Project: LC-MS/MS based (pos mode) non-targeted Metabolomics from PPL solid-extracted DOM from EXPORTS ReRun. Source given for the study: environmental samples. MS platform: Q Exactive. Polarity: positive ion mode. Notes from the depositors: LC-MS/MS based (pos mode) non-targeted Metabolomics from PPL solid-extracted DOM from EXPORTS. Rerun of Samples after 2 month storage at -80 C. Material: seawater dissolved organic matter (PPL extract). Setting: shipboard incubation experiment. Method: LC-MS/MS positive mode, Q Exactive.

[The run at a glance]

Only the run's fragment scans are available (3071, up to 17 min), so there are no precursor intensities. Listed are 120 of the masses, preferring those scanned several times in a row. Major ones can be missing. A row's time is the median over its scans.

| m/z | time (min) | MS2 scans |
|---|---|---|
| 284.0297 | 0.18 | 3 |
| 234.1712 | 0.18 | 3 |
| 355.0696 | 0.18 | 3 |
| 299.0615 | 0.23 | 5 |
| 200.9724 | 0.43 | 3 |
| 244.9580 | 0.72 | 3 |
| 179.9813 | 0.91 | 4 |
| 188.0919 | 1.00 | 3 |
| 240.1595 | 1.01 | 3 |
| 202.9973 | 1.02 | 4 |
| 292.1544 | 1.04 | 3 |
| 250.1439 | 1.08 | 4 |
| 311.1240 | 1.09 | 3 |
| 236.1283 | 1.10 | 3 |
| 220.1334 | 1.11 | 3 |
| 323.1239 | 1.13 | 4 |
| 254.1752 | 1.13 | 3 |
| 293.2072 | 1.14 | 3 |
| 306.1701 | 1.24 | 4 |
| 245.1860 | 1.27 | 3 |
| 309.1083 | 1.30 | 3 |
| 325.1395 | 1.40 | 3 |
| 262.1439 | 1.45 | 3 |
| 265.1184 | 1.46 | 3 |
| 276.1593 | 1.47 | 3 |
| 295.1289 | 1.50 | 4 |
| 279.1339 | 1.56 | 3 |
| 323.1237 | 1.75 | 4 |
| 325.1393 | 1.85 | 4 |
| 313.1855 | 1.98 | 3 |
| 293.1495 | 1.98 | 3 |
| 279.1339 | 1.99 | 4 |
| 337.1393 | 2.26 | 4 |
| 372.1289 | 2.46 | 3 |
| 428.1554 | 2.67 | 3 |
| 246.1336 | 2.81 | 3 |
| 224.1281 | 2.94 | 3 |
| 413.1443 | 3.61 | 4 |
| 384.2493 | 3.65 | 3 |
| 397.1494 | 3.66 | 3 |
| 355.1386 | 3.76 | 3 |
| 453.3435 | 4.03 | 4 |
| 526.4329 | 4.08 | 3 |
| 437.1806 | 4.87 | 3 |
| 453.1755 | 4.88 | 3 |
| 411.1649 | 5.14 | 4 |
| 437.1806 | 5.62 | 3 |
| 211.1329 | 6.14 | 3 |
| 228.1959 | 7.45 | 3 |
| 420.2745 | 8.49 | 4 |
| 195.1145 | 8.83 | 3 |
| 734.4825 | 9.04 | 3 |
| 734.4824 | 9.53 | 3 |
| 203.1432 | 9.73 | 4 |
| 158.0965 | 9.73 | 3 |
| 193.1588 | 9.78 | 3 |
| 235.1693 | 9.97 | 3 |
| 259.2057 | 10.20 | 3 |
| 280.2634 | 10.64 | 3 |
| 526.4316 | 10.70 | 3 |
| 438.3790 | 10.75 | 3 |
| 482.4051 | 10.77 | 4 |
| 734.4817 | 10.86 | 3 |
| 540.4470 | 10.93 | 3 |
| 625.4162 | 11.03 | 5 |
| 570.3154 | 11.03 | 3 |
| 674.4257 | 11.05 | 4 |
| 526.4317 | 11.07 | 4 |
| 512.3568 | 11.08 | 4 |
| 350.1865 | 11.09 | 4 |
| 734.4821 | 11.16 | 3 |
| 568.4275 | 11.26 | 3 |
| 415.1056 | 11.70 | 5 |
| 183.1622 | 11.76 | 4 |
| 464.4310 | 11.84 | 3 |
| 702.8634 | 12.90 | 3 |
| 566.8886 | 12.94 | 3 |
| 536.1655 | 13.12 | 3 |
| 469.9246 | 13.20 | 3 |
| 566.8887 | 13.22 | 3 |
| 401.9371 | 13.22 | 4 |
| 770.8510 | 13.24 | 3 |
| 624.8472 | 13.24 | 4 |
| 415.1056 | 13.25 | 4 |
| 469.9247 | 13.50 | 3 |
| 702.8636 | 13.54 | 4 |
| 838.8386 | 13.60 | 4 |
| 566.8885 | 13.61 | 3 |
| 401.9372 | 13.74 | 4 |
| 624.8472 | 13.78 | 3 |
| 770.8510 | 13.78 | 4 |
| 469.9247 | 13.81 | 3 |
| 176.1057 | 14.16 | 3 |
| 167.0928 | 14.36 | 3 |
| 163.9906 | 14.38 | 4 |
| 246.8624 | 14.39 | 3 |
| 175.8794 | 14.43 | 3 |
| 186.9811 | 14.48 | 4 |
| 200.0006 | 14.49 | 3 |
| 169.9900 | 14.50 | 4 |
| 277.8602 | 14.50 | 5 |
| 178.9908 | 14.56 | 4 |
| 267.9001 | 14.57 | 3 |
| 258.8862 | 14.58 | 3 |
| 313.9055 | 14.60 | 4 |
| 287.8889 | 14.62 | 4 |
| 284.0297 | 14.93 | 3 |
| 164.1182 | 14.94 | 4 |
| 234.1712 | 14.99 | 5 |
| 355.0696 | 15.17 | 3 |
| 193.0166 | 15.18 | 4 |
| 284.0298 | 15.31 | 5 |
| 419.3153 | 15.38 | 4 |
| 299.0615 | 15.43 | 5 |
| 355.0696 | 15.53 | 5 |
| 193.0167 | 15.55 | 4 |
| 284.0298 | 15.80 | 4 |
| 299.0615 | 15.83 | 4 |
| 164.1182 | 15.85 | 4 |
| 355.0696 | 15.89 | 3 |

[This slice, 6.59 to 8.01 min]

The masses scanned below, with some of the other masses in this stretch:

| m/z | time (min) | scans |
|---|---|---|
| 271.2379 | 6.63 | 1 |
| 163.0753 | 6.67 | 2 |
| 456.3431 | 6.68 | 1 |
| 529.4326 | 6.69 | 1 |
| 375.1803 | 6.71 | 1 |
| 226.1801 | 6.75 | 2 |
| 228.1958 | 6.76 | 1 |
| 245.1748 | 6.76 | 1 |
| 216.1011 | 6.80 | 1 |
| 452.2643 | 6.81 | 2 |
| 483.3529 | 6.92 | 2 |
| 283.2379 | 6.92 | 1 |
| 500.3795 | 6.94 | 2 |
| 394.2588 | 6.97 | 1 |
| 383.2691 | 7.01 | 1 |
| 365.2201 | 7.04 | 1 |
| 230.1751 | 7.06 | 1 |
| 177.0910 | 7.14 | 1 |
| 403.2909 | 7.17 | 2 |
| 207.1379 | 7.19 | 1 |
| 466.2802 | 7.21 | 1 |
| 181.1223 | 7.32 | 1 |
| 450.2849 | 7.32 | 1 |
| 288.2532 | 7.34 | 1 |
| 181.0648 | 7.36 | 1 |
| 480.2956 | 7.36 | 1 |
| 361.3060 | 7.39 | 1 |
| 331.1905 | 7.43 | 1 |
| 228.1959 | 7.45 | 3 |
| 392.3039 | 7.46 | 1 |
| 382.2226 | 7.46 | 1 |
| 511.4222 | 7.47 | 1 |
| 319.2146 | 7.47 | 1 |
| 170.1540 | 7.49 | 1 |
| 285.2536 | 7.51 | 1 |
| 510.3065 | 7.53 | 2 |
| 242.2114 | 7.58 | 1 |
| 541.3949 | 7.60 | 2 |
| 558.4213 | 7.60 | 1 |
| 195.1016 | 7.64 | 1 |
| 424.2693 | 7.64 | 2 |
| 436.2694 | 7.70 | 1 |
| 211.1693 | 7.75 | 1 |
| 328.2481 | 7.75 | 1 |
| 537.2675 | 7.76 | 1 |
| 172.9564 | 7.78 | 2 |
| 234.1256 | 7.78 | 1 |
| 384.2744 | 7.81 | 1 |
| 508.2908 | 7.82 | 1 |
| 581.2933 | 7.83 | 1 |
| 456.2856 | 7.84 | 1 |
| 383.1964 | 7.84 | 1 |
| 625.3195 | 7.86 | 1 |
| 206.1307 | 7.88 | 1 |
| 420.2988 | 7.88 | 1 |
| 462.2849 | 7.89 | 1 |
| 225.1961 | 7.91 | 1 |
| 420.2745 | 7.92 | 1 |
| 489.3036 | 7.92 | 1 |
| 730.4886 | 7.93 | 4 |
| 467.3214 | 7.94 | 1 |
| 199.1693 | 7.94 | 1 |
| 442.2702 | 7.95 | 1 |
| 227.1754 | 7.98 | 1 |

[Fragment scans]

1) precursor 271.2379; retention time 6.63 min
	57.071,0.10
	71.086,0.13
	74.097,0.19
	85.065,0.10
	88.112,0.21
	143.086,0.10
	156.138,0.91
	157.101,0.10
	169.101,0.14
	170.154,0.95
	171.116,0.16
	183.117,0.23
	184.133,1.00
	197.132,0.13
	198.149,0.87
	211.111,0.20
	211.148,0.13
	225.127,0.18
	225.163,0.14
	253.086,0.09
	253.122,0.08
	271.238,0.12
Ion C15H31N2O2+, likely [M+H]+ of C15H30N2O2; structure open.
Fragment ions: 271.238: C15H31N2O2+ precursor; 198.149: C11H20NO2+; 184.133: C10H18NO2+; 170.154: C10H20NO+; 156.138: C9H18NO+; 143.086: C11H11+; 88.112: C5H14N+; 85.065: C5H9O+; 74.097: C4H12N+; 71.086: C5H11+; 57.071: C4H9+
Chance of each structure for C15H30N2O2 [M+H]+: CCCCCNC(=O)CCCCC(=O)NCCCC (in silico) (0.15); something else (0.85)

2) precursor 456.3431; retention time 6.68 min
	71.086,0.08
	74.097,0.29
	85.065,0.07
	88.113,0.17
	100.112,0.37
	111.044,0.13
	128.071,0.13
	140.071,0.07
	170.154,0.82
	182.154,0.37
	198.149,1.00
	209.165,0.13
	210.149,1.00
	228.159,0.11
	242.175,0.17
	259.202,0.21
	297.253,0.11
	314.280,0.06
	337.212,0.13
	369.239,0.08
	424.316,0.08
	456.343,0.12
Ion C24H46N3O5+, likely [M+H]+ of C24H45N3O5; structure open.
Fragment ions: 456.343: C24H46N3O5+ precursor; 369.239: C19H33N2O5+; 259.202: C13H27N2O3+; 242.175: C13H24NO3+; 228.159: C12H22NO3+; 210.149: C12H20NO2+; 209.165: C12H21N2O+; 198.149: C11H20NO2+; 182.154: C11H20NO+; 170.154: C10H20NO+; 140.071: C7H10NO2+; 128.071: C6H10NO2+; 111.044: C6H7O2+; 100.112: C6H14N+; 88.113: C5H14N+; 85.065: C5H9O+; 74.097: C4H12N+; 71.086: C5H11+

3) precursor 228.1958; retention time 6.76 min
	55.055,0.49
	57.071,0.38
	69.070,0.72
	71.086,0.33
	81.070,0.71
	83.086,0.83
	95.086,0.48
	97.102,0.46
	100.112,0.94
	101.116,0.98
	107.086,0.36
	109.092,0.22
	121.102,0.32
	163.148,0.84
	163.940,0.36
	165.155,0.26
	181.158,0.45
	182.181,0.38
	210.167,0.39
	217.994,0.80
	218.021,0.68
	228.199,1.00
The ion is C13H26NO2+.
Fragment ions: 228.199: C13H26NO2+ precursor; 181.158: C12H21O+; 163.148: C12H19+; 121.102: C9H13+; 107.086: C8H11+; 100.112: C6H14N+; 97.102: C7H13+; 95.086: C7H11+; 83.086: C6H11+; 81.070: C6H9+; 71.086: C5H11+; 69.070: C5H9+; 57.071: C4H9+; 55.055: C4H7+

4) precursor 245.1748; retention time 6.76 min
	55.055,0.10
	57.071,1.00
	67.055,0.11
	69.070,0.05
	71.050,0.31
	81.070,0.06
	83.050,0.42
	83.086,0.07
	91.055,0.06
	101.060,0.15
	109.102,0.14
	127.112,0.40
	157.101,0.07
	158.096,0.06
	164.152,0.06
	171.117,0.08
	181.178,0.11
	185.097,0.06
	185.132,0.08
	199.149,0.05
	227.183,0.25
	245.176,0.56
The ion is C13H25O4+. Likely class: Fatty Acyls.
Fragment ions: 245.176: C13H25O4+ precursor; 157.101: C12H13+; 127.112: C8H15O+; 109.102: C8H13+; 101.060: C5H9O2+; 91.055: C7H7+; 83.086: C6H11+; 83.050: C5H7O+; 81.070: C6H9+; 71.050: C4H7O+; 69.070: C5H9+; 67.055: C5H7+; 57.071: C4H9+; 55.055: C4H7+

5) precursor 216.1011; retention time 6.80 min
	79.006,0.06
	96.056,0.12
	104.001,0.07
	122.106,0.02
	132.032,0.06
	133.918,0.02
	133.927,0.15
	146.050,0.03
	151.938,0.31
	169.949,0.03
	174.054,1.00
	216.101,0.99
The ion is C8H15ClN5+. Likely class: Triazines. May be an in-source fragment.
Fragment ions: 216.101: C8H15ClN5+ precursor; 174.054: C5H9ClN5+; 132.032: C4H7ClN3+; 96.056: C4H6N3+

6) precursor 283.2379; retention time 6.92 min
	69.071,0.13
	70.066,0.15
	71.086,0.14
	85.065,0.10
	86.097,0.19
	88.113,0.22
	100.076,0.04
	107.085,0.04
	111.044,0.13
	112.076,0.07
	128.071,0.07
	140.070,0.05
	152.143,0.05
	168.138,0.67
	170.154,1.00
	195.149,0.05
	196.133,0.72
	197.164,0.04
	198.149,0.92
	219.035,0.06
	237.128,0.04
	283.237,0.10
The ion is C16H31N2O2+.
Fragment ions: 283.237: C16H31N2O2+ precursor; 198.149: C11H20NO2+; 196.133: C11H18NO2+; 195.149: C11H19N2O+; 170.154: C10H20NO+; 168.138: C10H18NO+; 152.143: C10H18N+; 140.070: C7H10NO2+; 128.071: C6H10NO2+; 112.076: C6H10NO+; 111.044: C6H7O2+; 100.076: C5H10NO+; 88.113: C5H14N+; 86.097: C5H12N+; 85.065: C5H9O+; 71.086: C5H11+; 70.066: C4H8N+; 69.071: C5H9+

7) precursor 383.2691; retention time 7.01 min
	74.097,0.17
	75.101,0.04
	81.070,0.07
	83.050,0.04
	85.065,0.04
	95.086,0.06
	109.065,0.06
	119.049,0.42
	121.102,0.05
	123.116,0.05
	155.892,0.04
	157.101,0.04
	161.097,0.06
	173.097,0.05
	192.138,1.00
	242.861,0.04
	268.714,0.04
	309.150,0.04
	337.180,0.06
The ion is C24H35N2O2+.
Fragment ions: 192.138: C12H18NO+; 173.097: C12H13O+; 161.097: C11H13O+; 157.101: C12H13+; 123.116: C9H15+; 121.102: C9H13+; 119.049: C8H7O+; 109.065: C7H9O+; 95.086: C7H11+; 85.065: C5H9O+; 83.050: C5H7O+; 81.070: C6H9+; 74.097: C4H12N+

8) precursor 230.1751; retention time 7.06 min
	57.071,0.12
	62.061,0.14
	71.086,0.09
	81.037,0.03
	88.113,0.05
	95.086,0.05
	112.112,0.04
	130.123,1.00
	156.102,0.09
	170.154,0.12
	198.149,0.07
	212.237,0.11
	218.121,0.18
[M+H]+ of C12H23NO3: Icaridin, CCC(C)OC(=O)N1CCCCC1CCO. Likely class: Piperidines.
Fragment ions: 198.149: C11H20NO2+; 170.154: C10H20NO+; 156.102: C8H14NO2+ from *C(=O)N1CCCCC1CCO; 130.123: C7H16NO+ from *N1CCCCC1CCO; 112.112: C7H14N+; 95.086: C7H11+; 88.113: C5H14N+; 71.086: C5H11+; 62.061: C2H8NO+; 57.071: C4H9+ from *C(C)CC
Chance of each structure for C12H23NO3 [M+H]+: Icaridin, CCC(C)OC(=O)N1CCCCC1CCO (0.97); something else (0.03)

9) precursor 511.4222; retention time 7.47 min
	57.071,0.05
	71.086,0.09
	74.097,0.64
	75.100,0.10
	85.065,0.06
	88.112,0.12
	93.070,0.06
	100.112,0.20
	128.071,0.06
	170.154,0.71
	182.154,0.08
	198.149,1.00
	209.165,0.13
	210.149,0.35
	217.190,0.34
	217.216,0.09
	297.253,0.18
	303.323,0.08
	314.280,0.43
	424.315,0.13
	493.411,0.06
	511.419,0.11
Ion C28H55N4O4+, likely [M+H]+ of C28H54N4O4; structure open.
Fragment ions: 511.419: C28H55N4O4+ precursor; 493.411: C28H53N4O3+; 210.149: C12H20NO2+; 209.165: C12H21N2O+; 198.149: C11H20NO2+; 182.154: C11H20NO+; 170.154: C10H20NO+; 128.071: C6H10NO2+; 100.112: C6H14N+; 93.070: C7H9+; 88.112: C5H14N+; 85.065: C5H9O+; 74.097: C4H12N+; 71.086: C5H11+; 57.071: C4H9+
Chance of each structure for C28H54N4O4 [M+H]+: CCCCCNC(=O)CCCCC(=O)NCCCCCCNC(=O)CCCCC(=O)NCCCCC (in silico) (0.17); something else (0.83)

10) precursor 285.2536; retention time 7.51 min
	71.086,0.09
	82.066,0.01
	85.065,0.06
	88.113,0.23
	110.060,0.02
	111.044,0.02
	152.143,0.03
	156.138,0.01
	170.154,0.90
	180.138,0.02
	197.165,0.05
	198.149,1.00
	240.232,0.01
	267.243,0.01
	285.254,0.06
The ion is C16H33N2O2+. Likely class: Fatty Acyls.
Fragment ions: 285.254: C16H33N2O2+ precursor; 198.149: C11H20NO2+; 197.165: C11H21N2O+; 170.154: C10H20NO+; 88.113: C5H14N+; 85.065: C5H9O+; 71.086: C5H11+

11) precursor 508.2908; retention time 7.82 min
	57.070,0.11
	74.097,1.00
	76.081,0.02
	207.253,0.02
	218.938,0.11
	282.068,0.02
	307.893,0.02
Best ion formula, uncertain: C27H42NO8+.
Fragment ions: 74.097: C4H12N+; 57.070: C4H9+
Chance of each structure for C27H41NO8 [M+H]+: CCCCCC(=O)OC(Cc1ccc(OC(=O)C(C)C)c(OC(=O)C(C)C)c1)(NC(C)CC)C(=O)O (0.08); CCCC(=O)OC(Cc1ccc(OC(=O)C(C)CC)c(OC(=O)C(C)CC)c1)(NC(C)CC)C(=O)O (0.04); CCC(C)NC(Cc1ccc(OC(=O)C(C)C)c(OC(=O)C(C)C)c1)(OC(=O)CC(C)(C)C)C(=O)O (0.03); something else (0.85)

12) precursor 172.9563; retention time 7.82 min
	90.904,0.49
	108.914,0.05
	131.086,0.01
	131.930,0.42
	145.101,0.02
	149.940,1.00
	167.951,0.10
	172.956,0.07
Reads as inorganic or metal-containing ion.

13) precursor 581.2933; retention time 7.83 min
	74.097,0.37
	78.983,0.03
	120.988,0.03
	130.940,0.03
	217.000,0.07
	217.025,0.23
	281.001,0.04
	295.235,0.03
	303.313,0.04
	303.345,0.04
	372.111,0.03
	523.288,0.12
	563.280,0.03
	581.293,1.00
The ion is C28H46NaO11+. This ion alone may not settle the call.

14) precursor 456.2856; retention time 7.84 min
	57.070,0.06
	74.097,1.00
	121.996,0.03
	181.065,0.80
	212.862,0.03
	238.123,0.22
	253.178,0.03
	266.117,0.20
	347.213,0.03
Fragments with one fitting formula: 74.097 C4H12N+, 57.070 C4H9+.

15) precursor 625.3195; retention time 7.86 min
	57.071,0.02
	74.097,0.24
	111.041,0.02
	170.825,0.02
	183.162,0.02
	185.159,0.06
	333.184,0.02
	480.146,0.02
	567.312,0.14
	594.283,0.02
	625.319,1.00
The ion is C30H50NaO12+. This ion alone may not settle the call.

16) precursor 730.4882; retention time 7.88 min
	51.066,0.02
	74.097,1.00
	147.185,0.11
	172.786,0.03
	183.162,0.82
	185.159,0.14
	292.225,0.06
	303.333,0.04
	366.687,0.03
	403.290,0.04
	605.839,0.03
Fragments with one fitting formula: 74.097 C4H12N+. Candidate ion formulas, none certain: C42H68NO9+, score 0.36.

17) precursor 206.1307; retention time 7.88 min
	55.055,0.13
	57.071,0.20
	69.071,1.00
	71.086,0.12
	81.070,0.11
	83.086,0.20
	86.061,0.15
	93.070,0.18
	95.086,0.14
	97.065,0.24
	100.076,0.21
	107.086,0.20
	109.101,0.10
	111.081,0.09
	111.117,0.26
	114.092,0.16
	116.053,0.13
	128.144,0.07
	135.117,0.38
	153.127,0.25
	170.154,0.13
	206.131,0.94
Neutral losses: HCl to 170.154. Fragments with one fitting formula: 170.154 C10H20NO+, 135.117 C10H15+, 128.144 C8H18N+, 114.092 C6H12NO+, 111.117 C8H15+, 111.081 C7H11O+, 109.101 C8H13+, 107.086 C8H11+, 100.076 C5H10NO+, 97.065 C6H9O+, 95.086 C7H11+, 93.070 C7H9+, 86.061 C4H8NO+, 83.086 C6H11+, 81.070 C6H9+, 69.071 C5H9+.

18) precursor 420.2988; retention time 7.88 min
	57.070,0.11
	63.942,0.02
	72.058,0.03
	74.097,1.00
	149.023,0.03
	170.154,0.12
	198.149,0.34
Fragments with one fitting formula: 74.097 C4H12N+, 57.070 C4H9+.

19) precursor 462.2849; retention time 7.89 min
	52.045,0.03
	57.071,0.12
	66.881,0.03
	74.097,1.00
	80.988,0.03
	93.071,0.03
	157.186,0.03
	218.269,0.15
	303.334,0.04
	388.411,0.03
Best ion formula, uncertain: C26H40NO6+.
Fragment ions: 74.097: C4H12N+; 57.071: C4H9+

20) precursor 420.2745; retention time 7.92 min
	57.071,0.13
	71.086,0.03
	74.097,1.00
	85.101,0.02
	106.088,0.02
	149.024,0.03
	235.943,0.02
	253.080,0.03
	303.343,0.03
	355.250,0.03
Best ion formula, uncertain: C24H38NO5+. This ion alone may not settle the call.
Fragment ions: 74.097: C4H12N+; 57.071: C4H9+

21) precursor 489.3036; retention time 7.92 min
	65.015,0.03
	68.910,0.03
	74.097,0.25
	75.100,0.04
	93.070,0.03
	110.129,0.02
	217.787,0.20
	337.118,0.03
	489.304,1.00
Fragments with one fitting formula: 93.070 C7H9+, 74.097 C4H12N+.

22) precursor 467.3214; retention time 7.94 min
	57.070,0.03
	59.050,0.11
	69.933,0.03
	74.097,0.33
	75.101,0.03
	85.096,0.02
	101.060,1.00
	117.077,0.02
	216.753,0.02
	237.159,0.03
Fragments with one fitting formula: 101.060 C5H9O2+, 74.097 C4H12N+.

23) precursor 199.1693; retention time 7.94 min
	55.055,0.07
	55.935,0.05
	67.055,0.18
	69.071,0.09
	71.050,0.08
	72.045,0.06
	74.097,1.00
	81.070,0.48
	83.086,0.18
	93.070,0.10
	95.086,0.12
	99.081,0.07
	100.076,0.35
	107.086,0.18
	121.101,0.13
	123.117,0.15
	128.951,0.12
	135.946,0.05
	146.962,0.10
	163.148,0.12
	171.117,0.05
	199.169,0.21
The ion is C12H23O2+.
Fragment ions: 199.169: C12H23O2+ precursor; 163.148: C12H19+; 123.117: C9H15+; 121.101: C9H13+; 107.086: C8H11+; 99.081: C6H11O+; 95.086: C7H11+; 93.070: C7H9+; 83.086: C6H11+; 81.070: C6H9+; 71.050: C4H7O+; 69.071: C5H9+; 67.055: C5H7+; 55.055: C4H7+

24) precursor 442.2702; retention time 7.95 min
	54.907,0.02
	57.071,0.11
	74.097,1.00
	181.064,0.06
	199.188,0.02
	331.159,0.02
Fragments with one fitting formula: 74.097 C4H12N+. Candidate ion formulas, none certain: C25H36N3O4+, score 0.47.

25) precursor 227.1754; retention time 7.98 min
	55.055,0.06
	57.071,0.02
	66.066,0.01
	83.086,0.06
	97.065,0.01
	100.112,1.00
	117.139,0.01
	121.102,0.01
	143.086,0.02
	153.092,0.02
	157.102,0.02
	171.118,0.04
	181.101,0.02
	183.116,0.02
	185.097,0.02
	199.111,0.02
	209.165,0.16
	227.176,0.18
Ion C12H23N2O2+, likely [M+H]+ of C12H22N2O2; structure open.
Fragment ions: 227.176: C12H23N2O2+ precursor; 209.165: C12H21N2O+; 100.112: C6H14N+; 83.086: C6H11+; 55.055: C4H7+
Chance of each structure for C12H22N2O2 [M+H]+: 1,8-diazacyclotetradecane-2,7-dione, O=C1CCCCC(=O)NCCCCCCN1 (0.37); something else (0.63)

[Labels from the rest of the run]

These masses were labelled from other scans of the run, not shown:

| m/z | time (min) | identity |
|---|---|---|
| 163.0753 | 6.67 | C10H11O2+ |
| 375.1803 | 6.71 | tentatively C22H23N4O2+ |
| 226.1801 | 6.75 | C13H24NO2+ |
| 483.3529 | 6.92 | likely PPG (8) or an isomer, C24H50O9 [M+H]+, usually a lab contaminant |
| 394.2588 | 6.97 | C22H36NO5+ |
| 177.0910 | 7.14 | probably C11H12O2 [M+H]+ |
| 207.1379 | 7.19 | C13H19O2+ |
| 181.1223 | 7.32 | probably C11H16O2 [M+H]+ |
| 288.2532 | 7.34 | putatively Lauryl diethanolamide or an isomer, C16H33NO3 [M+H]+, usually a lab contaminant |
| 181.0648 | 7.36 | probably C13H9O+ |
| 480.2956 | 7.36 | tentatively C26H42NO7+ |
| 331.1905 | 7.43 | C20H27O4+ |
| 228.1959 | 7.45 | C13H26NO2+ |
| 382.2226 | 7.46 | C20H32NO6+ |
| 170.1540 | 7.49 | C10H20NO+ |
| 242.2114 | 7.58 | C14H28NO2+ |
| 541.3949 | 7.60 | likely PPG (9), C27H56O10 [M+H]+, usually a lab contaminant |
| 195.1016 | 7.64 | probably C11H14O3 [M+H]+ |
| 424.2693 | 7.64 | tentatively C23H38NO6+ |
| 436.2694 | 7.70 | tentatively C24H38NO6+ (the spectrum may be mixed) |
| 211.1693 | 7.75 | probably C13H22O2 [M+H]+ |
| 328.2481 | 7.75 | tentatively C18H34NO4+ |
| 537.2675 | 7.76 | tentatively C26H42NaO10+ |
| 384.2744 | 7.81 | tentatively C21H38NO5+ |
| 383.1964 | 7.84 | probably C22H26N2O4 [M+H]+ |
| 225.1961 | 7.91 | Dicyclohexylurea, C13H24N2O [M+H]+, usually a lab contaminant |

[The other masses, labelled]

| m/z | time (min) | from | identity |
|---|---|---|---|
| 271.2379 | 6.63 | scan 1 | probably C15H30N2O2 [M+H]+ |
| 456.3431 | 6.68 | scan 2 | probably C24H45N3O5 [M+H]+ |
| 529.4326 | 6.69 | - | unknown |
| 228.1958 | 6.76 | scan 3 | C13H26NO2+ |
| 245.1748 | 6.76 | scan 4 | C13H25O4+ |
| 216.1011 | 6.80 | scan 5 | C8H15ClN5+ |
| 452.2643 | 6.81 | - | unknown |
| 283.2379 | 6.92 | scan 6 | C16H31N2O2+ |
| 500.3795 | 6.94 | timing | probably [M+NH4]+ of the molecule that gives 483.3529 (likely PPG (8) or an isomer), usually a lab contaminant |
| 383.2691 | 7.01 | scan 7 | C24H35N2O2+ |
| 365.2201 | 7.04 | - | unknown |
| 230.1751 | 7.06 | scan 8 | Icaridin, C12H23NO3 [M+H]+ |
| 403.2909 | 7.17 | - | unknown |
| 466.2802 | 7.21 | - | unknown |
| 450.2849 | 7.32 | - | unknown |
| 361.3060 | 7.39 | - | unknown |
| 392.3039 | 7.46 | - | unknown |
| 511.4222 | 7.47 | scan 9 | probably C28H54N4O4 [M+H]+ |
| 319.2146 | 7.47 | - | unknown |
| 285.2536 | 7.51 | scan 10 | C16H33N2O2+ |
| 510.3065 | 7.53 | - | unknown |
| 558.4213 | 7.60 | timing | probably [M+NH4]+ of the molecule that gives 541.3949 (likely PPG (9)), usually a lab contaminant |
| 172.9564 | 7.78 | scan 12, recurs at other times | probably an inorganic or metal-containing ion (perhaps background, or a peak's tail) |
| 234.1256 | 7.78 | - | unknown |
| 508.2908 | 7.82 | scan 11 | tentatively C27H42NO8+ |
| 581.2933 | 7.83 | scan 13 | probably C28H46NaO11+ |
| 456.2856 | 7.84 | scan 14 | unknown |
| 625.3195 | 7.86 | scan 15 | probably C30H50NaO12+ |
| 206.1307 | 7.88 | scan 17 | unknown |
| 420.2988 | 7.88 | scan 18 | unknown |
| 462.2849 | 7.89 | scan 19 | tentatively C26H40NO6+ |
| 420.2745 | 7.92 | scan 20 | tentatively C24H38NO5+ |
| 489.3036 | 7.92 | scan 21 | unknown |
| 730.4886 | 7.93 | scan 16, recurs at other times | unknown (perhaps background, or a peak's tail) |
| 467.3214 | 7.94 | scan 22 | unknown |
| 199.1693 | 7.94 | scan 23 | C12H23O2+ |
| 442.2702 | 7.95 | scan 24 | unknown |
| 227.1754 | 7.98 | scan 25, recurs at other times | probably C12H22N2O2 [M+H]+ (perhaps background, or a peak's tail) |

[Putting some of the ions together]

- At 6.92 min, 2 masses probably come from one molecule, likely PPG (8) or an isomer (C24H50O9), usually a lab contaminant: 483.3529 [M+H]+ and 500.3795 [M+NH4]+.
- At 7.60 min, 2 masses probably come from one molecule, likely PPG (9) (C27H56O10), usually a lab contaminant: 541.3949 [M+H]+ and 558.4213 [M+NH4]+.